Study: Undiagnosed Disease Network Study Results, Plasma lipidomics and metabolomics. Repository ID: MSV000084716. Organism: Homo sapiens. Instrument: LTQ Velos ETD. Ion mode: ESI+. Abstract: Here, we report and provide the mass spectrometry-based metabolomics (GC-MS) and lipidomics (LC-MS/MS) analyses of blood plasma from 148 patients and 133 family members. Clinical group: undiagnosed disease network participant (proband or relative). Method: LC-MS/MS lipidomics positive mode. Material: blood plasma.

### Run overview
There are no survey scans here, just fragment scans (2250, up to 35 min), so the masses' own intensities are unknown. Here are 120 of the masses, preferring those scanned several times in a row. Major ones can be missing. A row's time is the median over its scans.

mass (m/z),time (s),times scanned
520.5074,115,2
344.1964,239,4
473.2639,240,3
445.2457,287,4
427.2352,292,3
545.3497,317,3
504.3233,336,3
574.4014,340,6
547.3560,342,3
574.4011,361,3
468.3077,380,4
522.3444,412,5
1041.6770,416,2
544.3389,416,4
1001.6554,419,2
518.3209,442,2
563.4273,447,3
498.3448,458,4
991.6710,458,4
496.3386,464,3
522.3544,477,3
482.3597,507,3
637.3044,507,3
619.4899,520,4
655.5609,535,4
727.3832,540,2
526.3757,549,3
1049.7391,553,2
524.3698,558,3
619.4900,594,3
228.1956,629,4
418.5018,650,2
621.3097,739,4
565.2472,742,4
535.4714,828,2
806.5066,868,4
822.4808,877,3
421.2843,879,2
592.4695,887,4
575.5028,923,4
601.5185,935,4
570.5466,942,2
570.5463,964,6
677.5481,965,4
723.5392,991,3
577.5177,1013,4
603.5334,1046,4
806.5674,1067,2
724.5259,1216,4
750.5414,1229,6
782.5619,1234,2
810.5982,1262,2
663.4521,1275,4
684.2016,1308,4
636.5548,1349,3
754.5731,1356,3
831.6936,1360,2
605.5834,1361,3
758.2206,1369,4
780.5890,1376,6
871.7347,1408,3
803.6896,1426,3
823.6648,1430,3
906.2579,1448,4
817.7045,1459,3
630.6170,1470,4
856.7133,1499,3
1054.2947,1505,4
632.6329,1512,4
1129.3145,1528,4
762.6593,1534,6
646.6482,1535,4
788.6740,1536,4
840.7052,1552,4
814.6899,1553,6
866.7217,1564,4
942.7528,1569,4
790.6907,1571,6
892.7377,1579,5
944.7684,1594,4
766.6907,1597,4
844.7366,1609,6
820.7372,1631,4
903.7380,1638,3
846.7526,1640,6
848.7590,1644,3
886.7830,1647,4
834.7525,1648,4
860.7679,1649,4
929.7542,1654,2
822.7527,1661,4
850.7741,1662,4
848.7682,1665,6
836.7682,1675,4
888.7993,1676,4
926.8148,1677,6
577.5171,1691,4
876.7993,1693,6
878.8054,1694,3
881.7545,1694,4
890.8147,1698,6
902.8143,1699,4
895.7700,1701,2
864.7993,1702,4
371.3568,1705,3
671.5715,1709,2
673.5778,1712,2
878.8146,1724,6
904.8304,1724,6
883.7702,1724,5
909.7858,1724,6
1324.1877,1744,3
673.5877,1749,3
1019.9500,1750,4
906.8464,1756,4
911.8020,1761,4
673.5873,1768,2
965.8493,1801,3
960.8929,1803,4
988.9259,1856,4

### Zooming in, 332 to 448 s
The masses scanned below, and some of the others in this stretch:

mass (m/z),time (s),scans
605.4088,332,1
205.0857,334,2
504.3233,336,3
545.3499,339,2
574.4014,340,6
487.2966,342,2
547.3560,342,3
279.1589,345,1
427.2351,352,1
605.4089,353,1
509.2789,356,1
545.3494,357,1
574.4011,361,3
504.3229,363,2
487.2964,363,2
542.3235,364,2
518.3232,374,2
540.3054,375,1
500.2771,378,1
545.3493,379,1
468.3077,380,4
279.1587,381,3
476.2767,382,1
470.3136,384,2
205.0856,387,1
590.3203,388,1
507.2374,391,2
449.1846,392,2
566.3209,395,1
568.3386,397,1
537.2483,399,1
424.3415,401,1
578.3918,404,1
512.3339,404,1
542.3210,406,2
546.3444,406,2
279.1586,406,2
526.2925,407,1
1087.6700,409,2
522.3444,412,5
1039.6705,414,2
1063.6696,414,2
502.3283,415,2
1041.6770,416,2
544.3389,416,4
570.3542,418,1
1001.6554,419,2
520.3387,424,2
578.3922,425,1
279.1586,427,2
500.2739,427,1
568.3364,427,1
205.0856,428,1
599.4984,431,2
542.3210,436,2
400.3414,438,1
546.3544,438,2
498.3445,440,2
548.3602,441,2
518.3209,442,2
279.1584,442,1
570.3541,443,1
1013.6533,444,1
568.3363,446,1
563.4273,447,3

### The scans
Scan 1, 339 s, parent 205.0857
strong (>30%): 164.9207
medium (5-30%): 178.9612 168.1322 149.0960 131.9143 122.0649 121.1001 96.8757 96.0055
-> Best ion formula, uncertain: C12H13O3+. A better scan would help confirm this.

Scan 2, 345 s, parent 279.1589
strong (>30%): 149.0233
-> Ion C16H23O4+, likely [M+H]+ of C16H22O4; structure open.
Peak assignments:
- 149.0233 C8H5O3+

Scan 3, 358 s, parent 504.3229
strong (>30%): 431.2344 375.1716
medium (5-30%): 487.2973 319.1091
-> Best ion formula, uncertain: C29H47NO4P+.
Candidates for C29H43O4P [M+NH4]+, with the chance of each:
- CC(C)(C)c1cc2c(c(C(C)(C)C)c1)OP(=O)(O)Oc1c(cc(C(C)(C)C)cc1C(C)(C)C)C2: 0.47
- something else: 0.53
Peak assignments:
- 319.1091 C17H20O4P+
- 375.1716 C21H28O4P+
- 431.2344 C25H36O4P+ (C4H11N lost)
- 487.2973 C29H44O4P+ (NH3 lost)

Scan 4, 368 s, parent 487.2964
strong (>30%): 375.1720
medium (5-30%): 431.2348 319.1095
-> Tentatively CC(C)(C)c1cc2c(c(C(C)(C)C)c1)OP(=O)(O)Oc1c(cc(C(C)(C)C)cc1C(C)(C)C)C2 (C29H43O4P, [M+H]+). Class: Organic phosphoric acids and derivatives.
Candidates for C29H43O4P [M+H]+, with the chance of each:
- CC(C)(C)c1cc2c(c(C(C)(C)C)c1)OP(=O)(O)Oc1c(cc(C(C)(C)C)cc1C(C)(C)C)C2: 0.54
- CC(C)(C)c1ccc2c(C(C)(C)C)c1Cc1c(C(C)(C)C)ccc(c1C(C)(C)C)OP(=O)(O)O2: 0.04
- COP1(=O)Oc2c(cc(C(C)(C)C)cc2C(C)(C)C)-c2cc(C(C)(C)C)cc(C(C)(C)C)c2O1: 0.04
- CC(C)(C)c1cc2c(c(C(C)(C)C)c1)Cc1c(cc(C(C)(C)C)cc1C(C)(C)C)OP(=O)(O)O2: 0.04
- something else: 0.34
Peak assignments:
- 319.1095 C17H20O4P+
- 375.1720 C21H28O4P+
- 431.2348 C25H36O4P+ (C4H8 lost)

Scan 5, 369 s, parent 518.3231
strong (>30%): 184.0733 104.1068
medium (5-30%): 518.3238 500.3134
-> Lipid: LPC 18:3 (C26H48NO7P, [M+H]+).
Peak assignments:
- 104.1068 C5H14NO+
- 184.0733 C5H15NO4P+
- 500.3134 C26H47NO6P+ (H2O lost)
- 518.3238 C26H49NO7P+ precursor

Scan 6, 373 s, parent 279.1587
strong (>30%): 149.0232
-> Tentatively Dibutyl phthalate, CCCCOC(=O)c1ccccc1C(=O)OCCCC or a related isomer (C16H22O4, [M+H]+).
Peak assignments:
- 149.0232 C8H5O3+

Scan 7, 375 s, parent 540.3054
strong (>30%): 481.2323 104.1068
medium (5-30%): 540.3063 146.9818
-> Appears at about the same time as scan 5, and the two masses fit one molecule, C26H48NO7P, as [M+H]+ there and [M+Na]+ here. So this ion is probably C26H48NNaO7P+.
Peak assignments:
- 104.1068 C5H14NO+
- 146.9818 C2H5NaO4P+
- 481.2323 C23H39NaO7P+ (C3H9N lost)
- 540.3063 C26H48NNaO7P+ precursor

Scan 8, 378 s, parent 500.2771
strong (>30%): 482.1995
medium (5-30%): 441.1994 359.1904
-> Best ion formula, uncertain: C25H43NO7P+. A better scan would help confirm this. Some main peaks are unassigned, so the spectrum may be mixed.

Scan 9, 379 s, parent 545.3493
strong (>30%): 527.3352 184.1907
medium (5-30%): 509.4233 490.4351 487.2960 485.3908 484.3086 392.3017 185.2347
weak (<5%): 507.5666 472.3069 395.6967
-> Best ion formula, uncertain: C31H50N2O4P+. This ion alone may not settle the call.

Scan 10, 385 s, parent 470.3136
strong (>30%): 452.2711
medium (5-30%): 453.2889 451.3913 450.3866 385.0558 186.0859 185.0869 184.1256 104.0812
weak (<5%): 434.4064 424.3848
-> Neutral losses: NH3 to 453.2889. Low-mass fragments fit 104.0812 C3H10N3O+. No formula scored well. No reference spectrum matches.

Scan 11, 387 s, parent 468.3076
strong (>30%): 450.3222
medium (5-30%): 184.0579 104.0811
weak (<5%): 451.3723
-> The ion is C22H47NO7P+. A better scan would help confirm this. Some main peaks are unassigned, so the spectrum may be mixed.

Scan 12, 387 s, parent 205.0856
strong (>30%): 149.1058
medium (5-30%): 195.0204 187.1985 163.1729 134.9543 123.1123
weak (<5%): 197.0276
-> Best ion formula, uncertain: C12H13O3+. A better scan would help confirm this. Some main peaks are unassigned, so the spectrum may be mixed.

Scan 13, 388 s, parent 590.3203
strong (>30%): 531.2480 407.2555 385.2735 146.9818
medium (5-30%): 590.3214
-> Probably LPC 22:6, C30H50NO7P, as [M+Na]+.
Peak assignments:
- 146.9818 C2H5NaO4P+
- 385.2735 C25H37O3+
- 531.2480 C27H41NaO7P+ (C3H9N lost)
- 590.3214 C30H50NNaO7P+ precursor

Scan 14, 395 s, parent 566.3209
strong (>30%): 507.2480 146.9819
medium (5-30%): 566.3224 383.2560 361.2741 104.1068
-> Probably LPC 20:4, C28H50NO7P, as [M+Na]+.
Peak assignments:
- 104.1068 C5H14NO+
- 146.9819 C2H5NaO4P+
- 361.2741 C23H37O3+
- 507.2480 C25H41NaO7P+ (C3H9N lost)
- 566.3224 C28H50NNaO7P+ precursor

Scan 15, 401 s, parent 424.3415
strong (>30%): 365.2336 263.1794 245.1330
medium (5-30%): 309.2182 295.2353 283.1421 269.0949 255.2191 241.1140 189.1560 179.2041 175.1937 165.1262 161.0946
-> Best ion formula, uncertain: C25H46NO4+.

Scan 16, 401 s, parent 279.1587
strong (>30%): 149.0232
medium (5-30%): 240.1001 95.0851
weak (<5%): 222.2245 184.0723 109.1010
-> Tentatively Dibutyl phthalate, CCCCOC(=O)c1ccccc1C(=O)OCCCC or a related isomer (C16H22O4, [M+H]+).
Peak assignments:
- 95.0851 C7H11+
- 109.1010 C8H13+
- 149.0232 C8H5O3+

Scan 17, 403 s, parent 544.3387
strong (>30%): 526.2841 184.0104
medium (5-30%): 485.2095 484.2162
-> Best ion formula, uncertain: C28H51NO7P+. A better scan would help confirm this. Some main peaks are unassigned, so the spectrum may be mixed.

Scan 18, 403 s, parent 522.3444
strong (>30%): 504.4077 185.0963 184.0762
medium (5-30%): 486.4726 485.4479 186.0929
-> Best ion formula, uncertain: C26H51NO7P+. The selected precursor is its M+2 isotope peak.

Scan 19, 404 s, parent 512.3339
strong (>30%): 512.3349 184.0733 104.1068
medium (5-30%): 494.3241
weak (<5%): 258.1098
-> Tentatively the lipid LPC 16:0;O (C24H50NO8P, [M+H]+).
Peak assignments:
- 104.1068 C5H14NO+
- 184.0733 C5H15NO4P+
- 258.1098 C8H21NO6P+
- 494.3241 C24H49NO7P+ (H2O lost)
- 512.3349 C24H51NO8P+ precursor

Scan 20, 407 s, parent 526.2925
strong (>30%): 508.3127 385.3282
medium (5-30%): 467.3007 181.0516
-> Best ion formula, uncertain: C30H36N7O2+. A better scan would help confirm this.

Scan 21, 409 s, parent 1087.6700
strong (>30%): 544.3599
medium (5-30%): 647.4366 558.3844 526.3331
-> The ion is C56H101N2O14P2+. A better scan would help confirm this. Some main peaks are unassigned, so the spectrum may be mixed.

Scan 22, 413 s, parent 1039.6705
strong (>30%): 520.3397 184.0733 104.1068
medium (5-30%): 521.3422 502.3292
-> Best ion formula, uncertain: C52H101N2O14P2+.
Peak assignments:
- 104.1068 C5H14NO+
- 184.0733 C5H15NO4P+
- 502.3292 C26H49NO6P+

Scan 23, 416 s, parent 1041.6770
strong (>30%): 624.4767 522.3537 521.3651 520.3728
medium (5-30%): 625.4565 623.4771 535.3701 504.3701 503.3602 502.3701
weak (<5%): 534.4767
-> Best ion formula, uncertain: C52H101N2O14P2+. The selected precursor is its M+2 isotope peak.

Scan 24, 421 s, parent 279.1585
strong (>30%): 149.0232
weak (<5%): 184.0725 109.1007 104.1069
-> Tentatively Dibutyl phthalate, CCCCOC(=O)c1ccccc1C(=O)OCCCC or a related isomer (C16H22O4, [M+H]+).
Peak assignments:
- 109.1007 C8H13+
- 149.0232 C8H5O3+

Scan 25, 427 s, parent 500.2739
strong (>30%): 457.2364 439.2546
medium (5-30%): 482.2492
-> The ion is C23H44NNaO7P+. A better scan would help confirm this.

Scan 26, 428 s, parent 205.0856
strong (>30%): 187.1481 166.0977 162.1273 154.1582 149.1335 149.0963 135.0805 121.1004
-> Best ion formula, uncertain: C12H13O3+.

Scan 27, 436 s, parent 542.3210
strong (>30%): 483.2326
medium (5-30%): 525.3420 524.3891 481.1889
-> The ion is C26H50NNaO7P+. This ion alone may not settle the call.

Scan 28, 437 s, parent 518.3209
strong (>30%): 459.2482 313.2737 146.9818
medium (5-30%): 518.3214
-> Tentatively the lipid LPC 16:0 (C24H50NO7P, [M+Na]+).
Peak assignments:
- 146.9818 C2H5NaO4P+
- 313.2737 C19H37O3+
- 459.2482 C21H41NaO7P+ (C3H9N lost)
- 518.3214 C24H50NNaO7P+ precursor

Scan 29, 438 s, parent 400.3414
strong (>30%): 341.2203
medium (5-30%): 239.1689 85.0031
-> Best ion formula, uncertain: C23H46NO4+. A better scan would help confirm this. Some main peaks are unassigned, so the spectrum may be mixed.

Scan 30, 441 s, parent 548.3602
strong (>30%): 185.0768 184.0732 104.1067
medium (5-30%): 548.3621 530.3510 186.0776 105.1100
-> Tentatively the lipid LPC 20:3 (C28H52NO7P, [M+H]+). The selected precursor is its M+2 isotope peak.

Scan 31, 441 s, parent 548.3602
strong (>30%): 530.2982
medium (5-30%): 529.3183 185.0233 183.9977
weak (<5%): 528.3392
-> Best ion formula, uncertain: C28H53NO7P+. The selected precursor is its M+2 isotope peak.

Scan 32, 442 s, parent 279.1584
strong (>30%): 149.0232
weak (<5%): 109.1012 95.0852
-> Tentatively Dibutyl phthalate, CCCCOC(=O)c1ccccc1C(=O)OCCCC or a related isomer (C16H22O4, [M+H]+).
Peak assignments:
- 95.0852 C7H11+
- 109.1012 C8H13+
- 149.0232 C8H5O3+

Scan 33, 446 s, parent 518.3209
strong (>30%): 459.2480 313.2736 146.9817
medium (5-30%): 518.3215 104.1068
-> Tentatively the lipid LPC 16:0 (C24H50NO7P, [M+Na]+).
Peak assignments:
- 104.1068 C5H14NO+
- 146.9817 C2H5NaO4P+
- 313.2736 C19H37O3+
- 459.2480 C21H41NaO7P+ (C3H9N lost)
- 518.3215 C24H50NNaO7P+ precursor

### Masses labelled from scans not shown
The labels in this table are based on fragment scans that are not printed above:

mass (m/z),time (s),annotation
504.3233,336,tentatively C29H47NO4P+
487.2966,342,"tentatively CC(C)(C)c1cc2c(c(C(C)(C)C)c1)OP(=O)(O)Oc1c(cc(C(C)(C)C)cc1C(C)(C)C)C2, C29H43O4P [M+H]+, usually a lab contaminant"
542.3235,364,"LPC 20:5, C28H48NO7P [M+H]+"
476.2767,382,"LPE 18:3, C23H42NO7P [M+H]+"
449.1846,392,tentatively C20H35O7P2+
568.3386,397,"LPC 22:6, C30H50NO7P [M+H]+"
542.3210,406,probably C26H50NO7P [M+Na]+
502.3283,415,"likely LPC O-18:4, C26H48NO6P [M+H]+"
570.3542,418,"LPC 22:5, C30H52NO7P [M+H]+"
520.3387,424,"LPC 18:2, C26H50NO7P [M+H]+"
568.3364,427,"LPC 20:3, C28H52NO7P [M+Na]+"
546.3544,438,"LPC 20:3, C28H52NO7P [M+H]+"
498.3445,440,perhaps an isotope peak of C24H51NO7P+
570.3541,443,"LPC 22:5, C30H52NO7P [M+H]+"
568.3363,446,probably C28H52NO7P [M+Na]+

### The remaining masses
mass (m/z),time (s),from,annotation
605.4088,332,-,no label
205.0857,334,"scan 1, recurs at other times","tentatively C12H13O3+ (perhaps background, or a peak's tail)"
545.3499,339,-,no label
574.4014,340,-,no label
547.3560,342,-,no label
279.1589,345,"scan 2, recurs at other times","probably C16H22O4 [M+H]+ (perhaps background, or a peak's tail)"
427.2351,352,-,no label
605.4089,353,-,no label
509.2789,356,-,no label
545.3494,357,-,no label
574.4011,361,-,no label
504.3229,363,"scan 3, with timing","probably [M+NH4]+ of the molecule that gives 487.2964 (C29H43O4P), usually a lab contaminant"
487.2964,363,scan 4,"tentatively CC(C)(C)c1cc2c(c(C(C)(C)C)c1)OP(=O)(O)Oc1c(cc(C(C)(C)C)cc1C(C)(C)C)C2, C29H43O4P [M+H]+, usually a lab contaminant"
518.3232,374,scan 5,"LPC 18:3, C26H48NO7P [M+H]+"
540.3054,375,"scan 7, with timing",probably [M+Na]+ of the molecule that gives 518.3232 (LPC 18:3)
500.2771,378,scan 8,tentatively C25H43NO7P+ (the spectrum may be mixed)
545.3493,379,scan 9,tentatively C31H50N2O4P+
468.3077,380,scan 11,probably C22H47NO7P+ (the spectrum may be mixed)
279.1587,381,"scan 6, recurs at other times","tentatively Dibutyl phthalate or an isomer, C16H22O4 [M+H]+, usually a lab contaminant (perhaps background, or a peak's tail)"
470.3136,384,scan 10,no label
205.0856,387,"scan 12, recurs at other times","tentatively C12H13O3+ (the spectrum may be mixed) (perhaps background, or a peak's tail)"
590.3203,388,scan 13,"likely LPC 22:6, C30H50NO7P [M+Na]+"
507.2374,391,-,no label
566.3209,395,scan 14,"likely LPC 20:4, C28H50NO7P [M+Na]+"
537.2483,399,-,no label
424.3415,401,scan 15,tentatively C25H46NO4+
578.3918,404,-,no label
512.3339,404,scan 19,"tentatively LPC 16:0;O, C24H50NO8P [M+H]+"
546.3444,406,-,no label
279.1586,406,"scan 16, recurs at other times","tentatively Dibutyl phthalate or an isomer, C16H22O4 [M+H]+, usually a lab contaminant (perhaps background, or a peak's tail)"
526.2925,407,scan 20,tentatively C30H36N7O2+
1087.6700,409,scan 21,probably C56H101N2O14P2+ (the spectrum may be mixed)
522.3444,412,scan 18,perhaps an isotope peak of C26H51NO7P+
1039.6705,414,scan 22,tentatively C52H101N2O14P2+
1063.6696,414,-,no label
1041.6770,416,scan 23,perhaps an isotope peak of C52H101N2O14P2+
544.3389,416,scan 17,tentatively C28H51NO7P+ (the spectrum may be mixed)
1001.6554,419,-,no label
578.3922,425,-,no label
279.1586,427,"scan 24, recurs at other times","tentatively Dibutyl phthalate or an isomer, C16H22O4 [M+H]+, usually a lab contaminant (perhaps background, or a peak's tail)"
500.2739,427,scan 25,probably C23H44NNaO7P+
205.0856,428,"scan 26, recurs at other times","tentatively C12H13O3+ (perhaps background, or a peak's tail)"
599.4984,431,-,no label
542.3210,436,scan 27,probably C26H50NNaO7P+
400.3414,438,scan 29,tentatively C23H46NO4+ (the spectrum may be mixed)
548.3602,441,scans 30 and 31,perhaps an isotope peak of C28H53NO7P+
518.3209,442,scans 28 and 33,"tentatively LPC 16:0, C24H50NO7P [M+Na]+"
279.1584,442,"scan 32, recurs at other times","tentatively Dibutyl phthalate or an isomer, C16H22O4 [M+H]+, usually a lab contaminant (perhaps background, or a peak's tail)"
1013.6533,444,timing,probably [2M+Na]+ of the molecule that gives 518.3209 (tentatively LPC 16:0)
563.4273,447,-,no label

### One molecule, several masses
- At 363 s, 2 masses probably come from one molecule, tentatively CC(C)(C)c1cc2c(c(C(C)(C)C)c1)OP(=O)(O)Oc1c(cc(C(C)(C)C)cc1C(C)(C)C)C2 (C29H43O4P), usually a lab contaminant: 487.2964 [M+H]+ and 504.3229 [M+NH4]+.
- At 374 s, 2 masses probably come from one molecule, LPC 18:3 (C26H48NO7P): 518.3232 [M+H]+ and 540.3054 [M+Na]+.
- At 442 s, 2 masses probably come from one molecule, tentatively LPC 16:0 (C24H50NO7P): 518.3209 [M+Na]+ and 1013.6533 [2M+Na]+.